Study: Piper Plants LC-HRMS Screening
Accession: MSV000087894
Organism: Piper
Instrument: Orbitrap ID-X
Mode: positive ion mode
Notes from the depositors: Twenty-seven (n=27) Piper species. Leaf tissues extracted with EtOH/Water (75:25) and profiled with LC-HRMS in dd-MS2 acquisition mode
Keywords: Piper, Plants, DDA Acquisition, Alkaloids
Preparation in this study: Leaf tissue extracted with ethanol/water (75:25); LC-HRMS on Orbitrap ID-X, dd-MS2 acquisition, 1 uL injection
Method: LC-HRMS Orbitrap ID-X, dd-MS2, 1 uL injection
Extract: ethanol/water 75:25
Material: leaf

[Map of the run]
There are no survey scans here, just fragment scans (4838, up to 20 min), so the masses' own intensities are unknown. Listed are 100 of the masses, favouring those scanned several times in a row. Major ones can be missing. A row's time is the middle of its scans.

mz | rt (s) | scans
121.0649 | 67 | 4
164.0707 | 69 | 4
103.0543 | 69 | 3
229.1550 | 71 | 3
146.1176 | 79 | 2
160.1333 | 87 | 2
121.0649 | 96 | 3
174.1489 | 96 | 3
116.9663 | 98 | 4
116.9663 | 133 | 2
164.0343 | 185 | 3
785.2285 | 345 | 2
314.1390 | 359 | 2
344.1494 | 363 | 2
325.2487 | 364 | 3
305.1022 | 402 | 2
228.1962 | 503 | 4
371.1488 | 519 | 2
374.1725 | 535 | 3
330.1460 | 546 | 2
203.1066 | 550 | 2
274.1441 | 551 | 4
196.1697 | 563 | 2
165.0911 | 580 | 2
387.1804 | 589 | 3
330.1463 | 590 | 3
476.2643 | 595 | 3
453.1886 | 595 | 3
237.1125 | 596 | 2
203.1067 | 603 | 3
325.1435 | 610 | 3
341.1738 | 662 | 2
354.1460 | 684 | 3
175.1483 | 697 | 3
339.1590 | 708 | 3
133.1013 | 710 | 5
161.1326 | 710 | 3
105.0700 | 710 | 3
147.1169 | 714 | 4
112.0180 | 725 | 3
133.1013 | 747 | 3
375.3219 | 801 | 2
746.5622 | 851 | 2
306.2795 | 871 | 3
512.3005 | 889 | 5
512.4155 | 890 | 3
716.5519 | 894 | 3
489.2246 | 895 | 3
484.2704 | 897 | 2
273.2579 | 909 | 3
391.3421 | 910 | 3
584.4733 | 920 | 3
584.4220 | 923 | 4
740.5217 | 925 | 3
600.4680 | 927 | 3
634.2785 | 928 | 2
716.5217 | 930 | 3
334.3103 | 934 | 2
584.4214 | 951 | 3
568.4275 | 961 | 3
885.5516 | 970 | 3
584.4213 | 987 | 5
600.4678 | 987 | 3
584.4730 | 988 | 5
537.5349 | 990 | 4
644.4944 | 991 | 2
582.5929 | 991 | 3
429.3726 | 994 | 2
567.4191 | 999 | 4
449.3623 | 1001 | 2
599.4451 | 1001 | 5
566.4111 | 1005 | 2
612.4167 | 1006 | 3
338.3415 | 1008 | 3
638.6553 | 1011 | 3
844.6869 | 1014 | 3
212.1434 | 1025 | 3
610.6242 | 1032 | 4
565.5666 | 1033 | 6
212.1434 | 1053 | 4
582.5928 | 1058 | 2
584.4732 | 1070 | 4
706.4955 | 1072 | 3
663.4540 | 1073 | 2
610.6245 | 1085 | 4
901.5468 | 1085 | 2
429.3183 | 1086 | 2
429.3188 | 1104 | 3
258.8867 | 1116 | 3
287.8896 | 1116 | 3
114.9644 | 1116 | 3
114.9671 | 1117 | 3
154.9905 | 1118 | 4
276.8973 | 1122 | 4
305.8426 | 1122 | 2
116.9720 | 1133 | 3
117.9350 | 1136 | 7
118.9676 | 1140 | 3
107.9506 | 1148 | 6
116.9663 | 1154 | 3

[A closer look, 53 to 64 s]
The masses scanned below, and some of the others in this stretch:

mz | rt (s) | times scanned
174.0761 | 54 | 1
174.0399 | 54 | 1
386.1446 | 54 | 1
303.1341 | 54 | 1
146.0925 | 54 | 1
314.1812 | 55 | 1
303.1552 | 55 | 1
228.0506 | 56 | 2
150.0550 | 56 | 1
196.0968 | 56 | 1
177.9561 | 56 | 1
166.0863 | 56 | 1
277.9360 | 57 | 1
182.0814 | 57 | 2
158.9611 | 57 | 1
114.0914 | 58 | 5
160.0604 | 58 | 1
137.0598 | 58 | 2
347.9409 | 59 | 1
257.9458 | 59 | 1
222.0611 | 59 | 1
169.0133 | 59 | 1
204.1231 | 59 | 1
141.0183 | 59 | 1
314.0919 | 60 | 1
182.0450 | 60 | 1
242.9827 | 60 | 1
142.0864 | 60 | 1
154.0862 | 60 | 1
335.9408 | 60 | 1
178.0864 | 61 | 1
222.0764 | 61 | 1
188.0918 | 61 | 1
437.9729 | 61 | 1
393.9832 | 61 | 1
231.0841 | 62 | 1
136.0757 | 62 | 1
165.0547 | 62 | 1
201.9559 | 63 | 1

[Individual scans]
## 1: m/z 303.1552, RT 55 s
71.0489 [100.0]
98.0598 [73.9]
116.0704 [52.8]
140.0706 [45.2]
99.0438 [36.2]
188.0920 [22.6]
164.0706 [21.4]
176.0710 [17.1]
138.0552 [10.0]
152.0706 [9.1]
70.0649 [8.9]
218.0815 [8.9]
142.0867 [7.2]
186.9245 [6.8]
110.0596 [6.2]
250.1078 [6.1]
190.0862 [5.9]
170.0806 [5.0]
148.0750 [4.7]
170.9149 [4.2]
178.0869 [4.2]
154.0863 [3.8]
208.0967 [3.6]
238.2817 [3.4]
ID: Tentatively Mycosporine glutaminol, COC1=C(NC(CO)CCC(N)=O)CC(O)(CO)CC1=O (C13H22N2O6, [M+H]+). Confidence 0.60. Class: Carboxylic acids and derivatives.
Peak formulas, by exact mass:
70.0649 C4H8N+
71.0489 C4H7O+
98.0598 C5H8NO+
99.0438 C5H7O2+
110.0596 C6H8NO+
116.0704 C5H10NO2+
138.0552 C7H8NO2+
140.0706 C7H10NO2+
142.0867 C7H12NO2+
148.0750 C9H10NO+
152.0706 C8H10NO2+
164.0706 C9H10NO2+
170.0806 C8H12NO3+
176.0710 C10H10NO2+
178.0869 C10H12NO2+
188.0920 C8H14NO4+
190.0862 C11H12NO2+
218.0815 C12H12NO3+
250.1078 C13H16NO4+ (loss of 2 H2O + NH3)
Structure candidates for C13H22N2O6 [M+H]+, most likely first:
Mycosporine glutaminol, COC1=C(NC(CO)CCC(N)=O)CC(O)(CO)CC1=O (0.60)
Mycosporine-ornithine, COC1=C(NCCCC(N)C(=O)O)CC(O)(CO)CC1=O (0.07)
other (0.33)

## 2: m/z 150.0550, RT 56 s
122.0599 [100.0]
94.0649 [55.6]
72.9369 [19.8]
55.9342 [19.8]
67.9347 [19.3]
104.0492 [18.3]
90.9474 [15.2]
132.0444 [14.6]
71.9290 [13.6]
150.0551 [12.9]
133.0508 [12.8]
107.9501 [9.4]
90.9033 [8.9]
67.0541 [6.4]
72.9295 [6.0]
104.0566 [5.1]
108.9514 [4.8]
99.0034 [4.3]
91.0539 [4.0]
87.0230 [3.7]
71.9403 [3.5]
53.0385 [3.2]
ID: Composition C8H8NO2+; not identified further. Confidence 1.00.
Peak formulas, by exact mass:
67.0541 C5H7+ (loss of C3HNO2)
91.0539 C7H7+ (loss of CHNO2)
94.0649 C6H8N+ (loss of C2O2)
104.0492 C7H6N+ (loss of CH2O2)
122.0599 C7H8NO+ (loss of CO)
132.0444 C8H6NO+ (loss of H2O)
150.0551 C8H8NO2+ precursor

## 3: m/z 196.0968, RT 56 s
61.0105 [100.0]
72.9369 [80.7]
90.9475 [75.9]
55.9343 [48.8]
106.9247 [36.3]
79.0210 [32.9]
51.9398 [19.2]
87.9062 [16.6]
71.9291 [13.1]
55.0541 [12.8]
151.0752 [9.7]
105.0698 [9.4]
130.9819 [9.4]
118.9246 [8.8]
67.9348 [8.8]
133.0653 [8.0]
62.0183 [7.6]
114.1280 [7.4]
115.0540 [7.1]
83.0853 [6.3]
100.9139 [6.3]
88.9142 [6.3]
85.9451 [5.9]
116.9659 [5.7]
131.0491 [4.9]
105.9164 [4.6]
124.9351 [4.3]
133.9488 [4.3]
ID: Best ion formula, uncertain: C10H14NO3+. Some main peaks are unassigned, so the spectrum may be mixed.

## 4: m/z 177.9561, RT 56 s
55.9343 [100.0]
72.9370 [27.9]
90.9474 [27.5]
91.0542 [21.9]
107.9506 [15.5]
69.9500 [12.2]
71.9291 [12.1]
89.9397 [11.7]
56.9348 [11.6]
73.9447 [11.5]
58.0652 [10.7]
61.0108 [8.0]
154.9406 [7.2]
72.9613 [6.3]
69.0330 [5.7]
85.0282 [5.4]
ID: Likely inorganic or metal-containing ion. Confidence 0.80.

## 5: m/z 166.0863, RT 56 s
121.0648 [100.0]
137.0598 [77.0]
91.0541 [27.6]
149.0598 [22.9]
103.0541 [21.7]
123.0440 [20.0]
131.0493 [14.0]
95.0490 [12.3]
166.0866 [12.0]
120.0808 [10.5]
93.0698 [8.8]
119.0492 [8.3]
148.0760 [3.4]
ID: Tentatively Norsalsolinol, Oc1cc2c(cc1O)CNCC2 (C9H11NO2, [M+H]+). Confidence 0.61. Class: Tetrahydroisoquinolines.
Peak formulas, by exact mass:
91.0541 C7H7+ (loss of C2H5NO2)
93.0698 C7H9+ (loss of C2H3NO2)
95.0490 C6H7O+ (loss of C3H5NO)
103.0541 C8H7+ (loss of CH5NO2)
119.0492 C8H7O+ (loss of CH5NO)
120.0808 C8H10N+ (loss of CH2O2)
121.0648 C8H9O+ (loss of CH3NO)
123.0440 C7H7O2+ (loss of C2H5N)
131.0493 C9H7O+ (loss of H2O + NH3)
137.0598 C8H9O2+ (loss of CH3N)
149.0598 C9H9O2+ (loss of NH3)
166.0866 C9H12NO2+ precursor
Structure candidates for C9H11NO2 [M+H]+, most likely first:
Norsalsolinol, Oc1cc2c(cc1O)CNCC2 (0.61)
5-methyl-2,3-dihydro-1H-isoindole-4,6-diol, Cc1c(O)cc2c(c1O)CNC2 (0.07)
3-(azetidin-3-yl)benzene-1,2-diol, Oc1cccc(C2CNC2)c1O (0.07)
1,2,3,4-tetrahydroisoquinoline-7,8-diol, Oc1ccc2c(c1O)CNCC2 (0.04)
other (0.21)

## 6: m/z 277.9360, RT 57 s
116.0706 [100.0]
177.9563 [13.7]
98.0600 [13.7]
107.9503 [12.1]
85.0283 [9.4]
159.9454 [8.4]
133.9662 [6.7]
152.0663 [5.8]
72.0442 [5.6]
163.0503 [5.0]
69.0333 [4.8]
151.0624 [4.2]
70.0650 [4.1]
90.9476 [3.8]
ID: Likely inorganic or metal-containing ion. Confidence 0.80.

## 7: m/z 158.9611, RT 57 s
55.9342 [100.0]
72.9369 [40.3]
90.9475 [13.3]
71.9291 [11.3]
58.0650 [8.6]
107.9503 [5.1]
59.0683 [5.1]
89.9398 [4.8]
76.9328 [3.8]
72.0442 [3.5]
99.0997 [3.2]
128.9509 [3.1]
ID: Likely inorganic or metal-containing ion. Confidence 0.80.

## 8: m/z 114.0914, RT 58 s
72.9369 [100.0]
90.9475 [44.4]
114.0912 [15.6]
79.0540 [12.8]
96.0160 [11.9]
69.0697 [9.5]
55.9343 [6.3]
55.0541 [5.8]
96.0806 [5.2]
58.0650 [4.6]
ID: Composition C6H12NO+; not identified further. Some main peaks are unassigned, so the spectrum may be mixed.

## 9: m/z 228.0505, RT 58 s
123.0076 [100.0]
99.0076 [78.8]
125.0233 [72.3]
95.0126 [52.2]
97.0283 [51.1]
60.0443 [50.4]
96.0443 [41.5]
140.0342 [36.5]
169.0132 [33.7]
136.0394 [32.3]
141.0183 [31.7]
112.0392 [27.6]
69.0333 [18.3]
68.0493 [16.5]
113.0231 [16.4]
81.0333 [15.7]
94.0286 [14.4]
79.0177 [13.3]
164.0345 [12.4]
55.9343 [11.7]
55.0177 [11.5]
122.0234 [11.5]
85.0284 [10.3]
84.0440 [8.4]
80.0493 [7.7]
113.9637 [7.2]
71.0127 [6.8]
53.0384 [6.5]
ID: Composition C9H10NO6+; not identified further. Confidence 0.94.
Peak formulas, by exact mass:
53.0384 C4H5+
55.0177 C3H3O+
60.0443 C2H6NO+
68.0493 C4H6N+
69.0333 C4H5O+
71.0127 C3H3O2+
79.0177 C5H3O+
80.0493 C5H6N+
81.0333 C5H5O+
84.0440 C4H6NO+
85.0284 C4H5O2+
94.0286 C5H4NO+
95.0126 C5H3O2+
96.0443 C5H6NO+
97.0283 C5H5O2+
99.0076 C4H3O3+
112.0392 C5H6NO2+
113.0231 C5H5O3+
122.0234 C6H4NO2+
125.0233 C6H5O3+
136.0394 C7H6NO2+ (loss of C2H4O4)
140.0342 C6H6NO3+ (loss of C3H4O3)
141.0183 C6H5O4+ (loss of C3H5NO2)
164.0345 C8H6NO3+ (loss of CH2O2 + H2O)
169.0132 C7H5O5+ (loss of C2H5NO)

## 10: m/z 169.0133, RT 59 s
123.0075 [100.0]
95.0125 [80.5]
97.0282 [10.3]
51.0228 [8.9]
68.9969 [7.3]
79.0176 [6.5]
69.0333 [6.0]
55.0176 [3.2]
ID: Composition C7H5O5+; not identified further. Confidence 1.00.
Peak formulas, by exact mass:
51.0228 C4H3+
68.9969 C3HO2+
69.0333 C4H5O+ (loss of C3O4)
79.0176 C5H3O+ (loss of C2H2O4)
95.0125 C5H3O2+ (loss of C2H2O3)
97.0282 C5H5O2+ (loss of C2O3)

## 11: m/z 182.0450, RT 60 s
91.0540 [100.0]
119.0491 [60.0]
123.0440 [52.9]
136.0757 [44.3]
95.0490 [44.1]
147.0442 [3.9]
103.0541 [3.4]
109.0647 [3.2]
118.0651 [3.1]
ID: Best ion formula, uncertain: C8H8NO4+. Confidence 0.53.
Peak formulas, by exact mass:
91.0540 C7H7+ (loss of CHNO4)
95.0490 C6H7O+ (loss of C2HNO3)
123.0440 C7H7O2+ (loss of CHNO2)

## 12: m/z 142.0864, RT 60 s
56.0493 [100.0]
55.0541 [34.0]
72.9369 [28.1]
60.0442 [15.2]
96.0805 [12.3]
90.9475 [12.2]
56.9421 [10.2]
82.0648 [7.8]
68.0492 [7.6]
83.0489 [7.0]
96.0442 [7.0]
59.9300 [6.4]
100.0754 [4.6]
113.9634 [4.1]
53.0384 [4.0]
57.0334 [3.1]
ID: Composition C7H12NO2+; not identified further. May be an in-source fragment. Confidence 1.00.
Peak formulas, by exact mass:
53.0384 C4H5+ (loss of C3H7NO2)
55.0541 C4H7+ (loss of C3H5NO2)
56.0493 C3H6N+ (loss of C4H6O2)
60.0442 C2H6NO+ (loss of C5H6O)
68.0492 C4H6N+ (loss of C3H6O2)
82.0648 C5H8N+ (loss of C2H4O2)
83.0489 C5H7O+ (loss of C2H5NO)
96.0442 C5H6NO+ (loss of C2H6O)
96.0805 C6H10N+ (loss of CH2O2)
100.0754 C5H10NO+ (loss of C2H2O)

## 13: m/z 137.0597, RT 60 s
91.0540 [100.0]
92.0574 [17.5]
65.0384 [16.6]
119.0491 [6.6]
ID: Composition C8H9O2+; not identified further. May be an in-source fragment. Confidence 1.00.
Peak formulas, by exact mass:
65.0384 C5H5+ (loss of C3H4O2)
91.0540 C7H7+ (loss of CH2O2)
119.0491 C8H7O+ (loss of H2O)

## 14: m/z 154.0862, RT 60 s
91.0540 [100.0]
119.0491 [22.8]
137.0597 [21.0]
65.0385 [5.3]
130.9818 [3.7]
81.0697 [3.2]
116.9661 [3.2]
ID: C8H11NO2, seen as [M+H]+. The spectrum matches Dopamine, c1(CCN)ccc(O)c(O)c1 (MSI level 2). Class: Benzenoids > Phenols.
Peak formulas, by exact mass:
65.0385 C5H5+ (loss of C3H7NO2)
81.0697 C6H9+ (loss of C2H3NO2)
91.0540 C7H7+ benzyl/tropylium
119.0491 C8H7O+ (loss of H2O + NH3)
137.0597 C8H9O2+ (loss of NH3)

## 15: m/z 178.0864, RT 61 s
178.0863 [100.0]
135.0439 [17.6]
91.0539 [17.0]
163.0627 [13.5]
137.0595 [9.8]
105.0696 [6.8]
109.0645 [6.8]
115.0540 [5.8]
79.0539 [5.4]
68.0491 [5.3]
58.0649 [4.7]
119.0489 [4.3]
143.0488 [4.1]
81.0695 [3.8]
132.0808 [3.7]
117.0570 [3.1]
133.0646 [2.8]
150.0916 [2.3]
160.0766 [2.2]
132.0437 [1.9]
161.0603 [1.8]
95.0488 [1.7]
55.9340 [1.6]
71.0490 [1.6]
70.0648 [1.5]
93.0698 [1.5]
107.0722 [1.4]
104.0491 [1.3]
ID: Composition C10H12NO2+; not identified further. Confidence 1.00.
Peak formulas, by exact mass:
58.0649 C3H8N+
68.0491 C4H6N+
70.0648 C4H8N+
71.0490 C4H7O+
79.0539 C6H7+ (loss of C4H5NO2)
81.0695 C6H9+ (loss of C4H3NO2)
91.0539 C7H7+ (loss of C3H5NO2)
93.0698 C7H9+ (loss of C3H3NO2)
95.0488 C6H7O+ (loss of C4H5NO)
104.0491 C7H6N+ (loss of C3H6O2)
105.0696 C8H9+ (loss of C2H3NO2)
109.0645 C7H9O+ (loss of C3H3NO)
115.0540 C9H7+ (loss of CH5NO2)
117.0570 C8H7N+•
119.0489 C8H7O+ (loss of C2H5NO)
132.0437 C8H6NO+ (loss of C2H6O)
132.0808 C9H10N+ (loss of CH2O2)
133.0646 C9H9O+ (loss of CH3NO)
135.0439 C8H7O2+ (loss of C2H5N)
137.0595 C8H9O2+ (loss of C2H3N)
143.0488 C10H7O+ (loss of H2O + NH3)
150.0916 C9H12NO+ (loss of CO)
161.0603 C10H9O2+ (loss of NH3)
163.0627 C9H9NO2+•
178.0863 C10H12NO2+ precursor

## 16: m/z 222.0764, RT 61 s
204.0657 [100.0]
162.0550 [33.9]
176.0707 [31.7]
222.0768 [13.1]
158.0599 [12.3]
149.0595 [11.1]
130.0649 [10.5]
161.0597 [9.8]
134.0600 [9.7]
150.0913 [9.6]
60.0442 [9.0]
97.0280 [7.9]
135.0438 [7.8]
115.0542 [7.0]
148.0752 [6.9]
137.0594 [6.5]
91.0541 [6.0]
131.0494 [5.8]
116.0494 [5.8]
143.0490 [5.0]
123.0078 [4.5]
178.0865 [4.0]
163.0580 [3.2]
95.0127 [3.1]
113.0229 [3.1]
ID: Composition C11H12NO4+; not identified further. Confidence 1.00.
Peak formulas, by exact mass:
60.0442 C2H6NO+
91.0541 C7H7+
97.0280 C5H5O2+
115.0542 C9H7+
116.0494 C8H6N+
130.0649 C9H8N+ (loss of C2H4O4)
131.0494 C9H7O+ (loss of C2H5NO3)
134.0600 C8H8NO+ (loss of C3H4O3)
135.0438 C8H7O2+ (loss of C3H5NO2)
137.0594 C8H9O2+ (loss of C3H3NO2)
143.0490 C10H7O+ (loss of CH5NO3)
148.0752 C9H10NO+ (loss of C2H2O3)
149.0595 C9H9O2+ (loss of C2H3NO2)
150.0913 C9H12NO+ (loss of C2O3)
158.0599 C10H8NO+ (loss of CH2O2 + H2O)
161.0597 C10H9O2+ (loss of CH3NO2)
162.0550 C9H8NO2+ (loss of C2H4O2)
176.0707 C10H10NO2+ (loss of CH2O2)
178.0865 C10H12NO2+ (loss of CO2)
204.0657 C11H10NO3+ (loss of H2O)
222.0768 C11H12NO4+ precursor

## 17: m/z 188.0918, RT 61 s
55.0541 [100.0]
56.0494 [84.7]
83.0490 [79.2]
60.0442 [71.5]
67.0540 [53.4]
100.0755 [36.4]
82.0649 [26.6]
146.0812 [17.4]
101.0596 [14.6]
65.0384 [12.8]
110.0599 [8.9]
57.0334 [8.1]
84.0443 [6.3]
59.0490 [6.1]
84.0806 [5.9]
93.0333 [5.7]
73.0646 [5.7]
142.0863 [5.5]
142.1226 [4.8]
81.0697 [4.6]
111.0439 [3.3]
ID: Composition C8H14NO4+; not identified further. Confidence 1.00.
Peak formulas, by exact mass:
55.0541 C4H7+
56.0494 C3H6N+
57.0334 C3H5O+
59.0490 C3H7O+
60.0442 C2H6NO+
65.0384 C5H5+
67.0540 C5H7+
73.0646 C4H9O+
81.0697 C6H9+
82.0649 C5H8N+
83.0490 C5H7O+
84.0443 C4H6NO+
84.0806 C5H10N+
93.0333 C6H5O+
100.0755 C5H10NO+ (loss of C3H4O3)
101.0596 C5H9O2+ (loss of C3H5NO2)
110.0599 C6H8NO+ (loss of C2H6O3)
142.0863 C7H12NO2+ (loss of CH2O2)
146.0812 C6H12NO3+ (loss of C2H2O)

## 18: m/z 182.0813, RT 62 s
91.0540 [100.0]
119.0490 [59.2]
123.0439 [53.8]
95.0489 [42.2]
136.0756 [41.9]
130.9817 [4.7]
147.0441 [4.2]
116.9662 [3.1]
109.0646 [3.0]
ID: Tyrosine, C9H11NO3, [M+H]+, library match (level 2). SMILES NC(Cc1ccc(O)cc1)C(=O)O. Belongs to Carboxylic acids and derivatives.
Peak formulas, by exact mass:
91.0540 C7H7+ benzyl/tropylium
95.0489 C6H7O+ (*c1ccc(O)cc1)
119.0490 C8H7O+ (loss of CH5NO2)
123.0439 C7H7O2+ (loss of C2H5NO)
136.0756 C8H10NO+ tyrosine immonium

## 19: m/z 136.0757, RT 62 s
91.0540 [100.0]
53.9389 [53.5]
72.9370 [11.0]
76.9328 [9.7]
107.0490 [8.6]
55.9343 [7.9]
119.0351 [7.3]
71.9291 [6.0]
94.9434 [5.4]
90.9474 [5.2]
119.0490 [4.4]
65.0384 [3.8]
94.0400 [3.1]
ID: Composition C8H10NO+; not identified further. May be an in-source fragment. Confidence 0.99.
Peak formulas, by exact mass:
91.0540 C7H7+ (loss of CH3NO)
107.0490 C7H7O+ (loss of CH3N)
119.0490 C8H7O+ (loss of NH3)

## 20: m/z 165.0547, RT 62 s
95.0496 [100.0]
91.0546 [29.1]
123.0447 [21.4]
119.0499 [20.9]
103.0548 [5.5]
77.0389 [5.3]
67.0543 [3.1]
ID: Composition C9H9O3+; not identified further. Confidence 1.00.
Peak formulas, by exact mass:
77.0389 C6H5+ (loss of C3H4O3)
91.0546 C7H7+ (loss of C2H2O3)
95.0496 C6H7O+ (loss of C3H2O2)
103.0548 C8H7+ (loss of CH2O3)
119.0499 C8H7O+ (loss of CH2O2)
123.0447 C7H7O2+ (loss of C2H2O)

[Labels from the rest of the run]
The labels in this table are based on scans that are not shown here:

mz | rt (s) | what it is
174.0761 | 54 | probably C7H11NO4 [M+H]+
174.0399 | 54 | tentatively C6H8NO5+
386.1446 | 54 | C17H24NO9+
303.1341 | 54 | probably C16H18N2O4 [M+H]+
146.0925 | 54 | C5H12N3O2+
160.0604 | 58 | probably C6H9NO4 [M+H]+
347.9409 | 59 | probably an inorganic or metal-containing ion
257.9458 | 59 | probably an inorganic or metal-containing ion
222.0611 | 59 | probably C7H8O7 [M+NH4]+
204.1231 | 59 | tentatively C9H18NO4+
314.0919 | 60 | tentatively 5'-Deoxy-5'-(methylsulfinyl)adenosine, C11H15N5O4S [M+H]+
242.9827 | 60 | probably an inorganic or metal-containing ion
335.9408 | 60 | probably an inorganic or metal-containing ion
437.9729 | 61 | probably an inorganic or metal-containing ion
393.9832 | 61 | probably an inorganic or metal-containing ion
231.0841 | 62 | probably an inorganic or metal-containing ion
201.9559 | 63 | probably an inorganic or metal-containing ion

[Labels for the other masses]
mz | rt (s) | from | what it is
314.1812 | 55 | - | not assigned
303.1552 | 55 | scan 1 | tentatively Mycosporine glutaminol, C13H22N2O6 [M+H]+
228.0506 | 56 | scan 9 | C9H10NO6+
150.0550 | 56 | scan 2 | C8H8NO2+
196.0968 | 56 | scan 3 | tentatively C10H14NO3+ (the spectrum may be mixed)
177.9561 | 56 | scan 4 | probably an inorganic or metal-containing ion
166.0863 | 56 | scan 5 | tentatively Norsalsolinol, C9H11NO2 [M+H]+
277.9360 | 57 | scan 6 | probably an inorganic or metal-containing ion
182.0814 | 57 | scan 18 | putatively Tyrosine, C9H11NO3 [M+H]+
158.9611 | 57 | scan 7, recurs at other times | probably an inorganic or metal-containing ion (perhaps background, or a peak's tail)
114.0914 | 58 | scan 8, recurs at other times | probably C6H12NO+ (the spectrum may be mixed) (perhaps background, or a peak's tail)
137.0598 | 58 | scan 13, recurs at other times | C8H9O2+ (perhaps background, or a peak's tail)
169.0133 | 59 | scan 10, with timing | probably [M+H-2H2O]+ of the molecule that gives 222.0611 (C7H8O7)
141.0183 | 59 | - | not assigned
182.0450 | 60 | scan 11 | tentatively C8H8NO4+
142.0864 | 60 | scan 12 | C7H12NO2+
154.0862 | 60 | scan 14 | putatively Dopamine, C8H11NO2 [M+H]+
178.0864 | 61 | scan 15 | C10H12NO2+
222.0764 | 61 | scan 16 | C11H12NO4+
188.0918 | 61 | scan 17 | C8H14NO4+
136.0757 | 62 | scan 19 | C8H10NO+
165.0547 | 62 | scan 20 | C9H9O3+

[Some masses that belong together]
- At 59 s, 2 masses probably come from one molecule, C7H8O7: 222.0611 [M+NH4]+ and 169.0133 [M+H-2H2O]+.